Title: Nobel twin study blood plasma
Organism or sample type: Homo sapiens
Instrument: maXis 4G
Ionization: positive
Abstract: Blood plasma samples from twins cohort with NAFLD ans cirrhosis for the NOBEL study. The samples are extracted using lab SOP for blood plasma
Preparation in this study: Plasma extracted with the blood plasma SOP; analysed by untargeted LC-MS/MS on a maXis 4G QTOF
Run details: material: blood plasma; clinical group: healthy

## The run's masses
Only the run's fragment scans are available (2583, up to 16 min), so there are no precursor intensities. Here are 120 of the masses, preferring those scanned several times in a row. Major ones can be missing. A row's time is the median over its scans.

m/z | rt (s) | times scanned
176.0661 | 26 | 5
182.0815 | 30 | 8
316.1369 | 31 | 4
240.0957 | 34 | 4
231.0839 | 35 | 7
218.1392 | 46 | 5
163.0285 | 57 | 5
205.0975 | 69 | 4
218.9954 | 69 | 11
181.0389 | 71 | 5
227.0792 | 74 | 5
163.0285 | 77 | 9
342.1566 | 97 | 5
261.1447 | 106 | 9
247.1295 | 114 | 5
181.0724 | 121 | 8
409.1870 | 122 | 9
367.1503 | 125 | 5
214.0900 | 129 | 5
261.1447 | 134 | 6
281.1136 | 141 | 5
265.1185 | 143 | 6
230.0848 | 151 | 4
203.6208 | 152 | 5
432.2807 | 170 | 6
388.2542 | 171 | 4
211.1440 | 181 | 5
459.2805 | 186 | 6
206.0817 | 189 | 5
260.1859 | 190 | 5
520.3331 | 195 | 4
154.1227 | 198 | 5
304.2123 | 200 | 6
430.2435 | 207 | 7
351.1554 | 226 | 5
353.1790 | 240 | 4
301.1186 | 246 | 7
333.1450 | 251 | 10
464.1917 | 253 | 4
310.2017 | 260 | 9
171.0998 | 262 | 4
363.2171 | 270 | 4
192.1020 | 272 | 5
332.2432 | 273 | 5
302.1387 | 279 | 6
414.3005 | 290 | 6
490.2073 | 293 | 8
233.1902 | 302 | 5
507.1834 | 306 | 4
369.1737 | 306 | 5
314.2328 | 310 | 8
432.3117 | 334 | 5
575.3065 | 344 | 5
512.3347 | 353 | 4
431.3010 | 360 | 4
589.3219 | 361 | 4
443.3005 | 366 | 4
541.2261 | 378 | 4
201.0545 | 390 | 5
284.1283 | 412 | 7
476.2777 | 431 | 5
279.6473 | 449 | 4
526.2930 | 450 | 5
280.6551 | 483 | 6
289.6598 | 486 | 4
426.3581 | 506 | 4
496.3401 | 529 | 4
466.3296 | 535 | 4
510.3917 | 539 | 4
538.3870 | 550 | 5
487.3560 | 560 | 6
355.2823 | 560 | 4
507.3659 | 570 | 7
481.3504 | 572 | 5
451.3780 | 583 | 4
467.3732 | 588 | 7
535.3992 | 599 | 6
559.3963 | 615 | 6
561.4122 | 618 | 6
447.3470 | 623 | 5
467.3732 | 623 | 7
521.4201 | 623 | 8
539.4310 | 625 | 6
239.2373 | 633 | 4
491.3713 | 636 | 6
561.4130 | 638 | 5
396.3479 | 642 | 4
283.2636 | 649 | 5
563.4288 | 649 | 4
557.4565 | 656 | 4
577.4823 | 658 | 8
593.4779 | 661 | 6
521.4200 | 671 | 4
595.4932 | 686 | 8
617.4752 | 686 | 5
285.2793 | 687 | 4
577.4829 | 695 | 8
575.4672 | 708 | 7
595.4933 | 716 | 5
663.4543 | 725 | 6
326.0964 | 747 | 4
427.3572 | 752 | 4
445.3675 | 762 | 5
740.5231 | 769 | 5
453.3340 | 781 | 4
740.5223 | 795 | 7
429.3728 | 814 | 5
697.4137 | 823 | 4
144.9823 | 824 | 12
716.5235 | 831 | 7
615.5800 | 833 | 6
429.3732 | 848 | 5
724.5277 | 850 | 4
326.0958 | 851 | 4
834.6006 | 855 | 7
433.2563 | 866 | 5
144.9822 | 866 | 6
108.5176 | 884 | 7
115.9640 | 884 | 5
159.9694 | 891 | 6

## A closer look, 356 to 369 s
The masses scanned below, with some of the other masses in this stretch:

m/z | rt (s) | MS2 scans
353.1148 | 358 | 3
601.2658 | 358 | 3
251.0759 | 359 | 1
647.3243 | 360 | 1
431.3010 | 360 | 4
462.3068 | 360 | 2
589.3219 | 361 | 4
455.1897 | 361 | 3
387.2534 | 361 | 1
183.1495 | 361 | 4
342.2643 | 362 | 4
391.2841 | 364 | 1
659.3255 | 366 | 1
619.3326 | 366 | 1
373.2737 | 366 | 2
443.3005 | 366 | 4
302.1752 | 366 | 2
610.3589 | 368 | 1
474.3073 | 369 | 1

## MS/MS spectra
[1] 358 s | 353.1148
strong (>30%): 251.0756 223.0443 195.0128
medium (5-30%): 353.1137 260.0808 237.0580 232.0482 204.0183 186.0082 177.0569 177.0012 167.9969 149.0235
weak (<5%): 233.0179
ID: Reads as calcium adduct ion (CaC16H22N2O3Na+).

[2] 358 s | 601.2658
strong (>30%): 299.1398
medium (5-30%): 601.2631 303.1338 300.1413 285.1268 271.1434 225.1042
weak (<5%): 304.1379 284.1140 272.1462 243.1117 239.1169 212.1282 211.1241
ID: Composition C33H37N4O7+; not identified further. Class: Tetrapyrroles and derivatives.
Peaks:
  271.1434: C16H19N2O2+
  285.1268: C21H17O+
  299.1398: C17H19N2O3+
  303.1338: C16H19N2O4+

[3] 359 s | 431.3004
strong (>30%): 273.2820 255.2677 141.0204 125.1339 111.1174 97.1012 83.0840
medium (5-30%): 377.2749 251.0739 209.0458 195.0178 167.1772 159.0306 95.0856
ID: Best ion formula, uncertain: C23H43O7+.

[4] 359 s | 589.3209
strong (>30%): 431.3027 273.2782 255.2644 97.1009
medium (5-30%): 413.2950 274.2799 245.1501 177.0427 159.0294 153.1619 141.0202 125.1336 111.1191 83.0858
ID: Low-mass fragments fit 97.1009 C7H13+, 83.0858 C6H11+. No formula scored well. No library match.

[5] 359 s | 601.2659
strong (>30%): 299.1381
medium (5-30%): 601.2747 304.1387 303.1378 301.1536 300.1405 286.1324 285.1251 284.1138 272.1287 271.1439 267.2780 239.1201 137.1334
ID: Best ion formula, uncertain: C33H37N4O7+.

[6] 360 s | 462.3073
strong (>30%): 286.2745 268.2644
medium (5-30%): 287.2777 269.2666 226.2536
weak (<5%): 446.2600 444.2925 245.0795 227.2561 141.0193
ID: Mass differences fit C6H8O6 to 286.2745. Tentative formulas, best first: C23H44NO8+, score 0.26. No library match.

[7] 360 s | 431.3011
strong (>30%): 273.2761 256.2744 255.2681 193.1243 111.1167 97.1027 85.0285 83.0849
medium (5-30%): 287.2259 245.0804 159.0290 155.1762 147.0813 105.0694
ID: Best ion formula, uncertain: C23H43O7+. A better scan would help confirm this.

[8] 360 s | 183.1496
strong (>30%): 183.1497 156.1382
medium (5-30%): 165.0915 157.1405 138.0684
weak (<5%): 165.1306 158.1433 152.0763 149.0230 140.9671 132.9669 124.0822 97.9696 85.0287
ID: Likely formula C10H18N2O ([M+H]+, ion C10H19N2O+). A better scan would help confirm this.
Peaks:
  156.1382: C9H18NO+ (loss of HCN)
  183.1497: C10H19N2O+ (precursor)

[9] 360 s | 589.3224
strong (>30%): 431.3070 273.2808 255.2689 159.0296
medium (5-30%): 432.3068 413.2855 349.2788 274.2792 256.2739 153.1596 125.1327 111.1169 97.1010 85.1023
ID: Low-mass fragments fit 125.1327 C9H17+, 111.1169 C8H15+, 97.1010 C7H13+. No formula scored well. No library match.

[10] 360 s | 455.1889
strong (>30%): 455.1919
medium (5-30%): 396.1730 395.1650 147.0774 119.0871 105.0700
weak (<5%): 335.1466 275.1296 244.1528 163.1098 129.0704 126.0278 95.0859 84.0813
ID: Low-mass fragments fit 129.0704 C10H9+, 105.0700 C8H9+, 95.0859 C7H11+, 84.0813 C5H10N+. No formula scored well. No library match.

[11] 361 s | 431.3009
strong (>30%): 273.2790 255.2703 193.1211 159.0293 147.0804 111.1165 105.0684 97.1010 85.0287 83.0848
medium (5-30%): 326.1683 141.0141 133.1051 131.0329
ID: Best ion formula, uncertain: C23H43O7+. A better scan would help confirm this.

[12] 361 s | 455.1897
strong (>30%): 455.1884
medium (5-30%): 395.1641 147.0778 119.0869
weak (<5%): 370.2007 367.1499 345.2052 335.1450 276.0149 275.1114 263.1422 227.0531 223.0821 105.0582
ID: Best ion formula, uncertain: C20H32NaO10+.

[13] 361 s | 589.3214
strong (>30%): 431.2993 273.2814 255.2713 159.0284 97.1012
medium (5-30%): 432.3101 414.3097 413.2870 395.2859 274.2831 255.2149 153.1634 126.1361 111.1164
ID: Low-mass fragments fit 153.1634 C11H21+, 111.1164 C8H15+, 97.1012 C7H13+. No formula scored well. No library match.

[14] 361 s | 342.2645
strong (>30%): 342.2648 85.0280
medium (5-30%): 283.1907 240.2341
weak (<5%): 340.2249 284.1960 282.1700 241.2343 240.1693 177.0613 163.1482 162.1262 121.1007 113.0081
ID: Composition C19H36NO4+; not identified further. A better scan would help confirm this.
Peaks:
  85.0280: C4H5O2+
  121.1007: C9H13+
  163.1482: C12H19+
  283.1907: C16H27O4+ (loss of C3H9N)
  342.2648: C19H36NO4+ (precursor)

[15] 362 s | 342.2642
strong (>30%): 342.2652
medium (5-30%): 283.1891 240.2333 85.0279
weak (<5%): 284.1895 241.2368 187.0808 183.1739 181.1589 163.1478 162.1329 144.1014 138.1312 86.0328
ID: acylcarnitine; CAR 12:1; C19H35NO4; [M+H]+.
Peaks:
  85.0279: C4H5O2+
  144.1014: C7H14NO2+
  163.1478: C12H19+
  181.1589: C12H21O+
  183.1739: C12H23O+
  240.2333: C15H30NO+
  342.2652: C19H36NO4+ (precursor)

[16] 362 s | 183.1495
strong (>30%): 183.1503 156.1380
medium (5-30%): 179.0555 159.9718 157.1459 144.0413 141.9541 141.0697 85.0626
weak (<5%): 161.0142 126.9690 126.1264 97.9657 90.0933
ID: Likely formula C10H18N2O ([M+H]+, ion C10H19N2O+). A better scan would help confirm this.
Peaks:
  156.1380: C9H18NO+ (loss of HCN)
  183.1503: C10H19N2O+ (precursor)

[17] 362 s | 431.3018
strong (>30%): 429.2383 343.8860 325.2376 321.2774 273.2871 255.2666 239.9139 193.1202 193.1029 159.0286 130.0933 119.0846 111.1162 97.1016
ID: Best ion formula, uncertain: C23H43O7+. A better scan would help confirm this.

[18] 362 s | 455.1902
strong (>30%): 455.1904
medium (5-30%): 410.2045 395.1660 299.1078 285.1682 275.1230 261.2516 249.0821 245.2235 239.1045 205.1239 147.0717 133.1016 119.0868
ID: Best ion formula, uncertain: C20H32NaO10+. The call may need more than this one scan.

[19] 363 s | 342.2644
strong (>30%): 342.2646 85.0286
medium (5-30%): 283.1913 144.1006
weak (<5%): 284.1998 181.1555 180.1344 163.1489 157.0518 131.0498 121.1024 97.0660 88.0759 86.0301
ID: acylcarnitine; CAR 12:1; C19H35NO4; [M+H]+.
Peaks:
  85.0286: C4H5O2+
  131.0498: C9H7O+
  163.1489: C12H19+
  283.1913: C16H27O4+ (loss of C3H9N)
  342.2646: C19H36NO4+ (precursor)

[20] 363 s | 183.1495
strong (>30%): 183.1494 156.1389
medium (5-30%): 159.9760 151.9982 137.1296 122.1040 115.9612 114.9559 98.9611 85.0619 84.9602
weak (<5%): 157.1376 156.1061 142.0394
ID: Likely formula C10H18N2O ([M+H]+, ion C10H19N2O+). A better scan would help confirm this.
Peaks:
  156.1389: C9H18NO+ (loss of HCN)
  183.1494: C10H19N2O+ (precursor)

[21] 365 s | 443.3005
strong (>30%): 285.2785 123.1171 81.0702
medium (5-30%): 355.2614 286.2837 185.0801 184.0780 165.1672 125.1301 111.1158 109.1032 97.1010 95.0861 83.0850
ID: Likely formula C24H42O7 ([M+H]+, ion C24H43O7+). Class: Fatty Acyls.
Peaks:
  81.0702: C6H9+
  83.0850: C6H11+
  95.0861: C7H11+
  97.1010: C7H13+
  123.1171: C9H15+
  185.0801: C9H13O4+
  285.2785: C18H37O2+
Chance of each structure for C24H42O7 [M+H]+:
  Ascorbyl stearate, CCCCCCCCCCCCCCCCCC(=O)OCC(O)C1OC(=O)C(O)=C1O 46%
  CCCCCCCCCCCCCCCCCC(=O)OC1=C(O)C(=O)OC1C(O)CO 5%
  none of these 49%

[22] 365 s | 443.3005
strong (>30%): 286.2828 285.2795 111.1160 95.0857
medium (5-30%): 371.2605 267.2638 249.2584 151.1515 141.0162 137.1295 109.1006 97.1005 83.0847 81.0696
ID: Likely formula C24H42O7 ([M+H]+, ion C24H43O7+). Class: Fatty Acyls.
Peaks:
  81.0696: C6H9+
  83.0847: C6H11+
  95.0857: C7H11+
  97.1005: C7H13+
  109.1006: C8H13+
  111.1160: C8H15+
  249.2584: C18H33+
  285.2795: C18H37O2+
Chance of each structure for C24H42O7 [M+H]+:
  Ascorbyl stearate, CCCCCCCCCCCCCCCCCC(=O)OCC(O)C1OC(=O)C(O)=C1O 46%
  CCCCCCCCCCCCCCCCCC(=O)OC1=C(O)C(=O)OC1C(O)CO 7%
  none of these 47%

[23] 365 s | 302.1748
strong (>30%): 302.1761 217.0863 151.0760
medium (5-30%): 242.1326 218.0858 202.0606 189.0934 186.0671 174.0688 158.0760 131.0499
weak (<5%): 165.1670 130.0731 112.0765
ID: Composition C18H24NO3+; not identified further.
Peaks:
  112.0765: C6H10NO+
  131.0499: C9H7O+
  151.0760: C9H11O2+
  186.0671: C12H10O2+•
  217.0863: C13H13O3+ (loss of C5H11N)
  302.1761: C18H24NO3+ (precursor)

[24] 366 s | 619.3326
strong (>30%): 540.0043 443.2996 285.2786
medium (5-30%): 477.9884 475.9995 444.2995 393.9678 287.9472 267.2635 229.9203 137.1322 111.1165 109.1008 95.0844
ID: Best ion formula, uncertain: C30H51O13+.

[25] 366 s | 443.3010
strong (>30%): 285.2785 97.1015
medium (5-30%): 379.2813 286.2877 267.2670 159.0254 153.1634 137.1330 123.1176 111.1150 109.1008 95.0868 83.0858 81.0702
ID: Likely formula C24H42O7 ([M+H]+, ion C24H43O7+). Class: Fatty Acyls.
Peaks:
  81.0702: C6H9+
  83.0858: C6H11+
  97.1015: C7H13+
  109.1008: C8H13+
  123.1176: C9H15+
  137.1330: C10H17+
  153.1634: C11H21+
  285.2785: C18H37O2+
Chance of each structure for C24H42O7 [M+H]+:
  Ascorbyl stearate, CCCCCCCCCCCCCCCCCC(=O)OCC(O)C1OC(=O)C(O)=C1O 46%
  CCCCCCCCCCCCCCCCCC(=O)OC1=C(O)C(=O)OC1C(O)CO 9%
  none of these 45%

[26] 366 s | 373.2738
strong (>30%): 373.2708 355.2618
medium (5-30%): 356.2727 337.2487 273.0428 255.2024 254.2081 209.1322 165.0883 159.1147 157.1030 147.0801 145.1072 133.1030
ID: Composition C24H37O3+; not identified further.

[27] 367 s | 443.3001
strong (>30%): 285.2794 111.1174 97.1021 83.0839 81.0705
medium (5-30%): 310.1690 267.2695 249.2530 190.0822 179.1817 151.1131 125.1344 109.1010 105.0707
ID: Likely formula C24H42O7 ([M+H]+, ion C24H43O7+).

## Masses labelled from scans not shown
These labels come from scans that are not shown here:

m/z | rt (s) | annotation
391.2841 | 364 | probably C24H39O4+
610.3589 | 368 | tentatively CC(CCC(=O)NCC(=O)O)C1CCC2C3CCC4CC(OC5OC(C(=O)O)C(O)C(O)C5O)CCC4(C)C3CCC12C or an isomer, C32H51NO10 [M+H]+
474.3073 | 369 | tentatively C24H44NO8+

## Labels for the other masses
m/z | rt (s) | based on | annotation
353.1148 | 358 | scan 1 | probably a calcium adduct ion
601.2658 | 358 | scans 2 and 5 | C33H37N4O7+
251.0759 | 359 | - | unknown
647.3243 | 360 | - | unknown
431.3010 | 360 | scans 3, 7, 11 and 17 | tentatively C23H43O7+
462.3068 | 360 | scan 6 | unknown
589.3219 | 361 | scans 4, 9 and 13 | unknown
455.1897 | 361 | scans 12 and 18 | tentatively C20H32NaO10+
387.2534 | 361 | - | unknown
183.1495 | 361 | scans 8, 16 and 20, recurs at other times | probably C10H18N2O [M+H]+ (perhaps background, or a peak's tail)
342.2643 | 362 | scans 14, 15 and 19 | CAR 12:1, C19H35NO4 [M+H]+
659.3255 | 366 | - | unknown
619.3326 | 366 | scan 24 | tentatively C30H51O13+
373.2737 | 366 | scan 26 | probably C24H37O3+
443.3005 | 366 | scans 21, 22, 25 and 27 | probably C24H42O7 [M+H]+
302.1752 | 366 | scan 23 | C18H24NO3+